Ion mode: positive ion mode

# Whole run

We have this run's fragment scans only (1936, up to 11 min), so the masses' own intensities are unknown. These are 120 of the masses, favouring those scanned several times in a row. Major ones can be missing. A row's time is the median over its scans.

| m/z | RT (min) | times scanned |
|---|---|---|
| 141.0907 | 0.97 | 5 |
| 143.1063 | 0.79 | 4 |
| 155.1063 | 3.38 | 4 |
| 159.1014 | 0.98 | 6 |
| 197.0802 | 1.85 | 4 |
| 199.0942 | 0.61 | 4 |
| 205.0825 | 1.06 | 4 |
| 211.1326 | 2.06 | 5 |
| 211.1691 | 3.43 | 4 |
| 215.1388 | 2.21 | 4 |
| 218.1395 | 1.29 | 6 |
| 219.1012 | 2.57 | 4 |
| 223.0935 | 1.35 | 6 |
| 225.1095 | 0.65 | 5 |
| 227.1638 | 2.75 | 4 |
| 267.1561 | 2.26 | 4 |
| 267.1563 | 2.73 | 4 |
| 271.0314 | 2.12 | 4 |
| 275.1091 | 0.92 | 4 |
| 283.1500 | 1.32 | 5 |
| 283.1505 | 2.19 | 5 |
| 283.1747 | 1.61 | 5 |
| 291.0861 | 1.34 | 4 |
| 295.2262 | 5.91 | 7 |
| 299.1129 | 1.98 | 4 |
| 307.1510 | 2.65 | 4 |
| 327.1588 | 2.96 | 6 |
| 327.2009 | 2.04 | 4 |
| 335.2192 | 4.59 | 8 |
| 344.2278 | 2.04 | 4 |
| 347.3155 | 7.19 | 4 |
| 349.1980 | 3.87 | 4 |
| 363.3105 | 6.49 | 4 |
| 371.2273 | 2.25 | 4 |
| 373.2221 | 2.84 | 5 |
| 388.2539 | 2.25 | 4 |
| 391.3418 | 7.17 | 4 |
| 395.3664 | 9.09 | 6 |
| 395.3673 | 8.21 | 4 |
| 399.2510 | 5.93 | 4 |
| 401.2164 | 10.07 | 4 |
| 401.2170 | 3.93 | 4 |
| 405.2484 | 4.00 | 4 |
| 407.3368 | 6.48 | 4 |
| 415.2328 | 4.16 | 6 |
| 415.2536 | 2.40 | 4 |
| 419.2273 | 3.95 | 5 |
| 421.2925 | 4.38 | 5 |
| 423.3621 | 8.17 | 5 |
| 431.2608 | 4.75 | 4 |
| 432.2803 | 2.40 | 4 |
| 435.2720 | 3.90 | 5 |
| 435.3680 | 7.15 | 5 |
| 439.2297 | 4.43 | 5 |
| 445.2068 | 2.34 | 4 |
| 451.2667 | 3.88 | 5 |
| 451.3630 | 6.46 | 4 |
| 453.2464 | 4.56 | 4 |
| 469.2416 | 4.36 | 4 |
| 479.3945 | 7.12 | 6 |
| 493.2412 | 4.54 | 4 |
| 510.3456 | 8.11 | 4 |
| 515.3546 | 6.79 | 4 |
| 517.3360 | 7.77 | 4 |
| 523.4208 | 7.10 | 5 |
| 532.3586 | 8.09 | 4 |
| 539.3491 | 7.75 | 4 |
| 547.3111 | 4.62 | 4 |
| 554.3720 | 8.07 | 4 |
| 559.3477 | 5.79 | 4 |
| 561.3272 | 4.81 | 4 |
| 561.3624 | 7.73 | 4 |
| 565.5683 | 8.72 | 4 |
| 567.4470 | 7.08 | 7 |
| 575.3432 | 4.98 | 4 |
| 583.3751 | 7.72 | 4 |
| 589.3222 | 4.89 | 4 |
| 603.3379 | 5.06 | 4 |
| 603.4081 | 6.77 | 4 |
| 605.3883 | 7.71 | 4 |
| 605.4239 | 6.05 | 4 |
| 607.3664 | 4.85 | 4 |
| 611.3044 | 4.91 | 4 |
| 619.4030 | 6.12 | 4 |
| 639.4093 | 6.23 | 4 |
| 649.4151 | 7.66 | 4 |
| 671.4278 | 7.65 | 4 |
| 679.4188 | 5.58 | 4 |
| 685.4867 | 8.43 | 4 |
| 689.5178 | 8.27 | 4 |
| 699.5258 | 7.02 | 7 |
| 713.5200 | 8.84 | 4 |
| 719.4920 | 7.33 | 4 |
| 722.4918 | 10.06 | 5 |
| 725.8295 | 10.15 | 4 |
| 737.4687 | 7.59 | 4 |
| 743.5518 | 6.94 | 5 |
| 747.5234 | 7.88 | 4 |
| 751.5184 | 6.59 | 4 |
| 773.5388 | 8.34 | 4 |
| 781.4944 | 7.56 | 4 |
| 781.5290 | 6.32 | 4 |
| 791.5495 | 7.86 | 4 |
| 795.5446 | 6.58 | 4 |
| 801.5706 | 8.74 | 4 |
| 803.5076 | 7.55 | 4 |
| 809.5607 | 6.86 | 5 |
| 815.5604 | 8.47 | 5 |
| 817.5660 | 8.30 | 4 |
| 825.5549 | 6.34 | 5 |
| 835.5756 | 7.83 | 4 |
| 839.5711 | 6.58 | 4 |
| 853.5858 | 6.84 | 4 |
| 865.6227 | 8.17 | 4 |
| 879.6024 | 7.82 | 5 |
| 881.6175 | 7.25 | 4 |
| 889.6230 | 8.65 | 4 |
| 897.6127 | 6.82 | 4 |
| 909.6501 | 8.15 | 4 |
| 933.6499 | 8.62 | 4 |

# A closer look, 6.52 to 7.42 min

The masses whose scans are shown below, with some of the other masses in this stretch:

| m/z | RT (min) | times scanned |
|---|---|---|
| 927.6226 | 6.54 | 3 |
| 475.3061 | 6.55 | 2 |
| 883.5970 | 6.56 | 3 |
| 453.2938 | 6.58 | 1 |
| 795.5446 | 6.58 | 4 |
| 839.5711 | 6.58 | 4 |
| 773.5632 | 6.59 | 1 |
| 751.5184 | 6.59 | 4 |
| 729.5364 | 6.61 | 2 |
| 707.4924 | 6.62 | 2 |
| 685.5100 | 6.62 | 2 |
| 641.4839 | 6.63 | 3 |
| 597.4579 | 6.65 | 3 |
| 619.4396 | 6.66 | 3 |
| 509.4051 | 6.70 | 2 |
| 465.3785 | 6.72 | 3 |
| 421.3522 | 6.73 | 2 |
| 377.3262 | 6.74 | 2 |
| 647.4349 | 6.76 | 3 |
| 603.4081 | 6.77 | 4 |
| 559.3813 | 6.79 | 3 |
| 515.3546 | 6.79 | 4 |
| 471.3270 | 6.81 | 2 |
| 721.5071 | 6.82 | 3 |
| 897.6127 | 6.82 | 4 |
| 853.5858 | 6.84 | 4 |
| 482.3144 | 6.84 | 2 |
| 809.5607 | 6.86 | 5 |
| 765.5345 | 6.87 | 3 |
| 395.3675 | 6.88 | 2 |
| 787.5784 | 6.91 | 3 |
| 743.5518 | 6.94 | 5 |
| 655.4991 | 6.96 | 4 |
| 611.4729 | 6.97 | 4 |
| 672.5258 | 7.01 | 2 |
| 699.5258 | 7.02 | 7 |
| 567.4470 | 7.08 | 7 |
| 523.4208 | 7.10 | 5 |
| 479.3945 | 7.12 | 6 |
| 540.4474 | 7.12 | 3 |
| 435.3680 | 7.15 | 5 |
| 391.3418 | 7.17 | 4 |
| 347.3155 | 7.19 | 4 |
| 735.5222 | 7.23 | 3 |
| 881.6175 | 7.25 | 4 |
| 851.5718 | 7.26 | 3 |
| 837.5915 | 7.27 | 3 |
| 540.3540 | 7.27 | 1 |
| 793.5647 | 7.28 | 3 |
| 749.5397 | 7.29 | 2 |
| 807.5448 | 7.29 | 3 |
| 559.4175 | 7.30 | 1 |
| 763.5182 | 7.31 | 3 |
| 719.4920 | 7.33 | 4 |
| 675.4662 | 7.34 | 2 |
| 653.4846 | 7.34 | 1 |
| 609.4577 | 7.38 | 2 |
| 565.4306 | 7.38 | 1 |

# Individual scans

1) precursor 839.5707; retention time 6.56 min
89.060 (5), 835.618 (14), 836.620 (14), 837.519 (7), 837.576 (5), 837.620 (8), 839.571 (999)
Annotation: Ion formula probably C41H84NaO15+. Another ion of the same compound would help confirm this.

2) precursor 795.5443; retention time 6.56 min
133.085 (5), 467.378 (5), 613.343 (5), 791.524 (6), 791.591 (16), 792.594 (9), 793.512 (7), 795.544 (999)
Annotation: Ion formula probably C39H80NaO14+. Another ion of the same compound would help confirm this.

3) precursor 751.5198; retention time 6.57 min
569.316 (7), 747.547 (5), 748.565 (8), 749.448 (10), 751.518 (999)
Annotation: Ion formula probably C37H76NaO13+. Another ion of the same compound would help confirm this.

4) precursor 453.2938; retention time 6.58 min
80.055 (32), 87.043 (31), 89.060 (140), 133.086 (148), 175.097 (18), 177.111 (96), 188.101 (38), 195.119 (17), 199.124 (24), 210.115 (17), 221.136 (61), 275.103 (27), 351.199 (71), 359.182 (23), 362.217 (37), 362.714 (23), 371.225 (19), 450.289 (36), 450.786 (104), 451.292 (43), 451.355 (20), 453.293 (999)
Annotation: Fragments with one fitting formula: 133.086 C6H13O3+, 89.060 C4H9O2+. Possible markers: 133.086 (polyethylene glycol unit), 89.060 (polyethylene glycol unit).

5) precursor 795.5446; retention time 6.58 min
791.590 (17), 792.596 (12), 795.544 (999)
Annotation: Ion formula probably C39H80NaO14+. Another ion of the same compound would help confirm this.

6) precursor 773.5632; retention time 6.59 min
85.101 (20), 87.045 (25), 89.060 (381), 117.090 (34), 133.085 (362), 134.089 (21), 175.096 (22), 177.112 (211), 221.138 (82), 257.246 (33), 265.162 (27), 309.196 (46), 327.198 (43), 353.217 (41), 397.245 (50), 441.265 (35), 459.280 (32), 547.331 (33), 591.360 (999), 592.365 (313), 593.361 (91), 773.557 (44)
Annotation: Ion formula probably C39H81O14+. This scan alone may not settle the call.
Assigned peaks:
  89.060 = C4H9O2+
  133.085 = C6H13O3+
  177.112 = C8H17O4+
  221.138 = C10H21O5+
  353.217 = C16H33O8+
  591.360 = C26H55O14+ (loss of C13H26)
  773.557 = precursor
Chance of each structure for C39H80O14 [M+H]+:
  CCCCCCCCCCCCCOCCOCCOCCOCCOCCOCCOCCOCCOCCOCCOCCOCCOCCO (0.27)
  other (0.73)

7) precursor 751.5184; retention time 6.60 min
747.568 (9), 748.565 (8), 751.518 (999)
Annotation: Ion formula probably C37H76NaO13+. Another ion of the same compound would help confirm this.

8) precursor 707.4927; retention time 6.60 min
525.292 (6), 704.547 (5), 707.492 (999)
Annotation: Ion formula probably C35H72NaO12+. Another ion of the same compound would help confirm this.

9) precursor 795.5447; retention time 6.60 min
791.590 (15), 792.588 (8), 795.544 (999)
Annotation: Ion formula probably C39H80NaO14+. Another ion of the same compound would help confirm this.

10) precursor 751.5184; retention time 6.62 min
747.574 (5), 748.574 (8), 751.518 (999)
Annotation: Ion formula probably C37H76NaO13+. Another ion of the same compound would help confirm this.

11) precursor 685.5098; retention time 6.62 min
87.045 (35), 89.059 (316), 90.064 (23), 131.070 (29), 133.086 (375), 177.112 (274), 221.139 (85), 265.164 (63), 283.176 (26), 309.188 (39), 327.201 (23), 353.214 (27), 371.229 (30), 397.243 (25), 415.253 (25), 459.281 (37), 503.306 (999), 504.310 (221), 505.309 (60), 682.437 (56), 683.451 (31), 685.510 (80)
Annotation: C35H73O12+; most likely C35H72O12 as [M+H]+. No structure assigned. Class: Organooxygen compounds.
Assigned peaks:
  89.059 = C4H9O2+
  133.086 = C6H13O3+
  177.112 = C8H17O4+
  265.164 = C12H25O6+
  503.306 = C22H47O12+ (loss of C13H26)
  685.510 = precursor
Chance of each structure for C35H72O12 [M+H]+:
  CCCCCCCCCCCCCOCCOCCOCCOCCOCCOCCOCCOCCOCCOCCOCCO (0.13)
  CCCCCCCCCCCC(C)OCCOCCOCCOCCOCCOCCOCCOCCOCCOCCOCCO (in silico) (0.08)
  other (0.79)

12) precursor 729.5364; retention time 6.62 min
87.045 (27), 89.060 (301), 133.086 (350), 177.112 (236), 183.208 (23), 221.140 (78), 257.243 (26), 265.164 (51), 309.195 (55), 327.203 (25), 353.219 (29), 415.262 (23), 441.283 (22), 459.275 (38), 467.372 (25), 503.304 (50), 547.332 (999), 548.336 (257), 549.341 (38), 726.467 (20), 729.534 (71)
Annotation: C37H77O13+; most likely C37H76O13 as [M+H]+. No structure assigned. Class: Organooxygen compounds.
Assigned peaks:
  89.060 = C4H9O2+
  133.086 = C6H13O3+
  177.112 = C8H17O4+
  265.164 = C12H25O6+
  503.304 = C22H47O12+
  547.332 = C24H51O13+ (loss of C13H26)
  729.534 = precursor
Chance of each structure for C37H76O13 [M+H]+:
  CCCCCCCCCCCC(C)OCCOCCOCCOCCOCCOCCOCCOCCOCCOCCOCCOCCO (in silico) (0.12)
  CCCCCCCCCCCCCOCCOCCOCCOCCOCCOCCOCCOCCOCCOCCOCCOCCO (0.08)
  CCCCCCCC(CCCCC)OCCOCCOCCOCCOCCOCCOCCOCCOCCOCCOCCOCCO (0.04)
  CCCCCCC(CCCCC)COCCOCCOCCOCCOCCOCCOCCOCCOCCOCCOCCOCCO (0.03)
  other (0.73)

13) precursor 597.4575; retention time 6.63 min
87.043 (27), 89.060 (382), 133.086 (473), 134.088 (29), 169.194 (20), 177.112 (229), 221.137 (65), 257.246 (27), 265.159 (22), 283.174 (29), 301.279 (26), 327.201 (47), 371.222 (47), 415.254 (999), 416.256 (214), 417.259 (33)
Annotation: C31H65O10+; most likely C31H64O10 as [M+H]+. No structure assigned. This scan alone may not settle the call.
Assigned peaks:
  89.060 = C4H9O2+
  133.086 = C6H13O3+
  177.112 = C8H17O4+
  221.137 = C10H21O5+
  327.201 = C14H31O8+
  415.254 = C18H39O10+ (loss of C13H26)
Chance of each structure for C31H64O10 [M+H]+:
  CCCCCCCCCCCCCOCCOCCOCCOCCOCCOCCOCCOCCOCCO (0.18)
  other (0.82)

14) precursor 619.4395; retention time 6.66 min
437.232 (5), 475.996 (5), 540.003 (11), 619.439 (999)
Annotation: Comes out with scan 13, and together they fit one molecule, C31H64O10, as [M+H]+ there and [M+Na]+ here. That would make the ion C31H64NaO10+.

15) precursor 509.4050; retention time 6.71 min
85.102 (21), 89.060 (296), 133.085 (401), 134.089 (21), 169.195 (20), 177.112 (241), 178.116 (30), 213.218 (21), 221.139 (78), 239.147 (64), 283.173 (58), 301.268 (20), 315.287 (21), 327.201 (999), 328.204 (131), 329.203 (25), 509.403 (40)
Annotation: C27H57O8+; most likely C27H56O8 as [M+H]+. No structure assigned.
Assigned peaks:
  327.201 = C14H31O8+ (loss of C13H26)
  509.403 = precursor
Chance of each structure for C27H56O8 [M+H]+:
  CCCCCCCCCCCCCOCCOCCOCCOCCOCCOCCOCCO (0.27)
  CC(C)CCCCCCCCCCOCCOCCOCCOCCOCCOCCOCCO (0.11)
  other (0.62)

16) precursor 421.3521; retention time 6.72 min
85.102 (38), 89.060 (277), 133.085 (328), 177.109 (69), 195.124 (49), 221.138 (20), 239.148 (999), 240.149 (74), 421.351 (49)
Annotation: C23H49O6+; most likely C23H48O6 as [M+H]+. No structure assigned. This scan alone may not settle the call.
Assigned peaks:
  239.148 = C10H23O6+ (loss of C13H26)
  421.351 = precursor
Chance of each structure for C23H48O6 [M+H]+:
  2-[2-[2-[2-(2-tridecoxyethoxy)ethoxy]ethoxy]ethoxy]ethanol, CCCCCCCCCCCCCOCCOCCOCCOCCOCCO (0.28)
  CCCCCCCOCCOCCOCCOCCOCCOCCCCCC (0.04)
  CCC(CCCCCCOCCOCCOCCOCCOCCO)CC(C)C (0.03)
  CCCCCCCCOCCOCCOCCOCCOCCOCCCCC (0.03)
  other (0.62)

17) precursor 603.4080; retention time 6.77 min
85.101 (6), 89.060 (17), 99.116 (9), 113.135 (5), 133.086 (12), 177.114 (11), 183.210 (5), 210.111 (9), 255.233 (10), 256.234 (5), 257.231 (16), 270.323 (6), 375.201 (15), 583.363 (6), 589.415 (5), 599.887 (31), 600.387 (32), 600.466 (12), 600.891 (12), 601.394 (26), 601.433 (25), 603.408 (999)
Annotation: Ion formula probably C30H60NaO10+. Another ion of the same compound would help confirm this.

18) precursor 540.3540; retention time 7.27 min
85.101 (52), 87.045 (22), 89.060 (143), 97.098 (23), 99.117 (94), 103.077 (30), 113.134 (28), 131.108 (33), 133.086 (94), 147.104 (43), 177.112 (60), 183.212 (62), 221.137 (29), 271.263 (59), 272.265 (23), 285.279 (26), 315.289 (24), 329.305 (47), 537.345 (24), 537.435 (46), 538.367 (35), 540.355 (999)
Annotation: Candidate ion formulas, none certain: C29H50NO8+, score 0.24. Fragments with one fitting formula: 133.086 C6H13O3+, 99.117 C7H15+, 89.060 C4H9O2+, 85.101 C6H13+. Possible markers: 133.086 (polyethylene glycol unit), 89.060 (polyethylene glycol unit).

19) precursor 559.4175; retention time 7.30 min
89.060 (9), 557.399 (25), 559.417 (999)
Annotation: Ion formula probably C29H60NaO8+. This scan alone may not settle the call.

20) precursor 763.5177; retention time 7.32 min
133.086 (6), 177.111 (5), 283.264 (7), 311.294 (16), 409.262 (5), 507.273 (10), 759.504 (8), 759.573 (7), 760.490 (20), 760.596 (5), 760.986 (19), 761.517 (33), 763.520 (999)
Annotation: Ion formula probably C38H76NaO13+. Another ion of the same compound would help confirm this.

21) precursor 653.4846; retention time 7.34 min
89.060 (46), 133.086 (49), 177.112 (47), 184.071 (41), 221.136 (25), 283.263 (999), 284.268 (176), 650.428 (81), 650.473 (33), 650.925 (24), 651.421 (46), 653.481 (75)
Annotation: Ion formula probably C34H69O11+. This scan alone may not settle the call.
Assigned peaks:
  89.060 = C4H9O2+
  133.086 = C6H13O3+
  177.112 = C8H17O4+
  283.263 = C18H35O2+
  653.481 = precursor
Chance of each structure for C34H68O11 [M+H]+:
  CCCCCCCCCCCCCCCC(=O)OCCOCCOCCOCCOCCOCCOCCOCCOCCO (0.10)
  other (0.90)

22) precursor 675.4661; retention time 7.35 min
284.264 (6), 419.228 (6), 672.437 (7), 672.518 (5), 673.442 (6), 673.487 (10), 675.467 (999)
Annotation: Ion formula probably C34H68NaO11+. This scan alone may not settle the call.

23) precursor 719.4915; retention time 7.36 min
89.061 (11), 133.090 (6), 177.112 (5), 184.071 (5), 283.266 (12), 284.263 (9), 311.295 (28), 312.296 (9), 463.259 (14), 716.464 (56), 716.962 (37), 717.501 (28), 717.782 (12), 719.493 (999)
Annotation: Ion formula probably C36H72NaO12+. This scan alone may not settle the call.

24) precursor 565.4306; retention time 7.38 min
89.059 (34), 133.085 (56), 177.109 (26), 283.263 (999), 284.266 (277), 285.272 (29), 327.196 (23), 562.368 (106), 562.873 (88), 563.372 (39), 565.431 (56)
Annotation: [M+H]+ of C30H60O9; a weak lead is CCCCCCCCCCCCCCCC(=O)OCCOCCOCCOCCOCCOCCOCCO or something close to it.
Assigned peaks:
  133.085 = C6H13O3+
  283.263 = C18H35O2+
  565.431 = precursor

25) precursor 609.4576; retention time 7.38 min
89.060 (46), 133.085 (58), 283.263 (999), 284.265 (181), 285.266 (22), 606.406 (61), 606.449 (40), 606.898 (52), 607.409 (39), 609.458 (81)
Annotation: Ion formula probably C32H65O10+. This scan alone may not settle the call.
Assigned peaks:
  89.060 = C4H9O2+
  133.085 = C6H13O3+
  283.263 = C18H35O2+
  609.458 = precursor
Chance of each structure for C32H64O10 [M+H]+:
  CCCCCCCCCCCCCCCC(=O)OCCOCCOCCOCCOCCOCCOCCOCCO (0.15)
  other (0.85)

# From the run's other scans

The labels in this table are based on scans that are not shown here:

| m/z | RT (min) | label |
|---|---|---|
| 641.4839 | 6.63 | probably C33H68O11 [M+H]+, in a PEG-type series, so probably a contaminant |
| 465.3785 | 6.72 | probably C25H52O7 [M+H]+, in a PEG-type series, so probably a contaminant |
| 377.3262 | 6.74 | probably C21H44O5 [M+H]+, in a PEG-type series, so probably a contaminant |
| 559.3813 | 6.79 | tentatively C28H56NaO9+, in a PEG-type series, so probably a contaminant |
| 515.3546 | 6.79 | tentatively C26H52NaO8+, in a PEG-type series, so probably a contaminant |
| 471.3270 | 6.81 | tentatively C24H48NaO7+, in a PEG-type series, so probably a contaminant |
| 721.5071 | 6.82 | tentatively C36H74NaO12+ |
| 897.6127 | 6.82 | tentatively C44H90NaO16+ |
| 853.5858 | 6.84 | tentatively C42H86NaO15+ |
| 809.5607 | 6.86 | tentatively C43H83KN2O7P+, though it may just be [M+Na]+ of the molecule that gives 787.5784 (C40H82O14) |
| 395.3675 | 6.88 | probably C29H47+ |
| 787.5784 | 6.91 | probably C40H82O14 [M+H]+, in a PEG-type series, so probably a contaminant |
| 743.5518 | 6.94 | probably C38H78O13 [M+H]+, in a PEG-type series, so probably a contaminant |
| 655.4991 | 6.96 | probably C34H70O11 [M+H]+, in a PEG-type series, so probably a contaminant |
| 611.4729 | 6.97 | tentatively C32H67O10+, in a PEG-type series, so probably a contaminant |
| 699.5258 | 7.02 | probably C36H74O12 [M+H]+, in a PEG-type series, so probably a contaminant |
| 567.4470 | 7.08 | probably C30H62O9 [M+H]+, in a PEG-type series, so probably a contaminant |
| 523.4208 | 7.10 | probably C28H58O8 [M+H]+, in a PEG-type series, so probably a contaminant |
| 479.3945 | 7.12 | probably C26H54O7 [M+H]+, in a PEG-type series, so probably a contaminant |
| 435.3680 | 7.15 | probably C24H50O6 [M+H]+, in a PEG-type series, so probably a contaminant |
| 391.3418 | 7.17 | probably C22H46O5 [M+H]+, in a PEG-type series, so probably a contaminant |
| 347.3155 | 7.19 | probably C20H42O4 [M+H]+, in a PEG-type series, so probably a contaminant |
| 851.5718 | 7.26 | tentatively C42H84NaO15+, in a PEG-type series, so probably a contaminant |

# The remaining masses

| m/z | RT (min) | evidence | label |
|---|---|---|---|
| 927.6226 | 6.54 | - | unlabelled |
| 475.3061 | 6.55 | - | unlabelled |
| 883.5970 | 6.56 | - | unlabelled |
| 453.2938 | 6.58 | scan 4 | unlabelled |
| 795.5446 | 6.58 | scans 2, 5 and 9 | tentatively C39H80NaO14+ |
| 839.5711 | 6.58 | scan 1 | tentatively C41H84NaO15+ |
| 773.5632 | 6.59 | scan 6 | tentatively C39H81O14+, in a PEG-type series, so probably a contaminant |
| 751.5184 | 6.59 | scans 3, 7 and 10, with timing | probably [M+Na]+ of the molecule that gives 729.5364 (C37H76O13), in a PEG-type series, so probably a contaminant |
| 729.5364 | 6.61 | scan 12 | probably C37H76O13 [M+H]+, in a PEG-type series, so probably a contaminant |
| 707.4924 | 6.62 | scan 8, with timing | probably [M+Na]+ of the molecule that gives 685.5100 (C35H72O12), in a PEG-type series, so probably a contaminant |
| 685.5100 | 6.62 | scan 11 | probably C35H72O12 [M+H]+, in a PEG-type series, so probably a contaminant |
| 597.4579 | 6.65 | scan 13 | probably C31H64O10 [M+H]+, in a PEG-type series, so probably a contaminant |
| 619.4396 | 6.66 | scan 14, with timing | probably [M+Na]+ of the molecule that gives 597.4579 (C31H64O10), in a PEG-type series, so probably a contaminant |
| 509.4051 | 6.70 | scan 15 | probably C27H56O8 [M+H]+, in a PEG-type series, so probably a contaminant |
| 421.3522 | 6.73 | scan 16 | probably C23H48O6 [M+H]+, in a PEG-type series, so probably a contaminant |
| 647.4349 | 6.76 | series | likely a PEG-type polymer or detergent, one of a series 44.026 Da apart in neutral mass |
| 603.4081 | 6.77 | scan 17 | tentatively C30H60NaO10+, in a PEG-type series, so probably a contaminant |
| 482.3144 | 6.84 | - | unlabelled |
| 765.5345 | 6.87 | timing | probably [M+Na]+ of the molecule that gives 743.5518 (C38H78O13), in a PEG-type series, so probably a contaminant |
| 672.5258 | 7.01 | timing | probably [M+NH4]+ of the molecule that gives 655.4991 (C34H70O11), in a PEG-type series, so probably a contaminant |
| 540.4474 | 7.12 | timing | probably [M+NH4]+ of the molecule that gives 523.4208 (C28H58O8), in a PEG-type series, so probably a contaminant |
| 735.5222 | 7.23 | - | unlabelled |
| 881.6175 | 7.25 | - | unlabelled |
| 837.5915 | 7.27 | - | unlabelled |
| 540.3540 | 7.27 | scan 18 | unlabelled |
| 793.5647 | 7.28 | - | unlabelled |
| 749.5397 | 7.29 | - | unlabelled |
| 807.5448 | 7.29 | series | likely a PEG-type polymer or detergent, one of a series 44.026 Da apart in neutral mass |
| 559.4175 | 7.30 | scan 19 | tentatively C29H60NaO8+ |
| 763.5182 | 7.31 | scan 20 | tentatively C38H76NaO13+, in a PEG-type series, so probably a contaminant |
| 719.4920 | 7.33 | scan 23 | tentatively C36H72NaO12+, in a PEG-type series, so probably a contaminant |
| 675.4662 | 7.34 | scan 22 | tentatively C34H68NaO11+, in a PEG-type series, so probably a contaminant |
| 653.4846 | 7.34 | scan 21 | tentatively C34H69O11+ |
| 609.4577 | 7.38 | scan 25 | tentatively C32H65O10+ |
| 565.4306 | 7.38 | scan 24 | tentatively CCCCCCCCCCCCCCCC(=O)OCCOCCOCCOCCOCCOCCOCCO or an isomer, C30H60O9 [M+H]+, usually a lab contaminant |

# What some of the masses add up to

- At 6.61 min, 2 masses probably come from one molecule, C37H76O13, in a PEG-type series, so probably a contaminant: 729.5364 [M+H]+ and 751.5184 [M+Na]+.
- At 6.62 min, 2 masses probably come from one molecule, C35H72O12, in a PEG-type series, so probably a contaminant: 685.5100 [M+H]+ and 707.4924 [M+Na]+.
- At 6.65 min, 2 masses probably come from one molecule, C31H64O10, in a PEG-type series, so probably a contaminant: 597.4579 [M+H]+ and 619.4396 [M+Na]+.
- At 6.94 min, 2 masses probably come from one molecule, C38H78O13, in a PEG-type series, so probably a contaminant: 743.5518 [M+H]+ and 765.5345 [M+Na]+.
- At 6.96 min, 2 masses probably come from one molecule, C34H70O11, in a PEG-type series, so probably a contaminant: 655.4991 [M+H]+ and 672.5258 [M+NH4]+.
- At 7.10 min, 2 masses probably come from one molecule, C28H58O8, in a PEG-type series, so probably a contaminant: 523.4208 [M+H]+ and 540.4474 [M+NH4]+.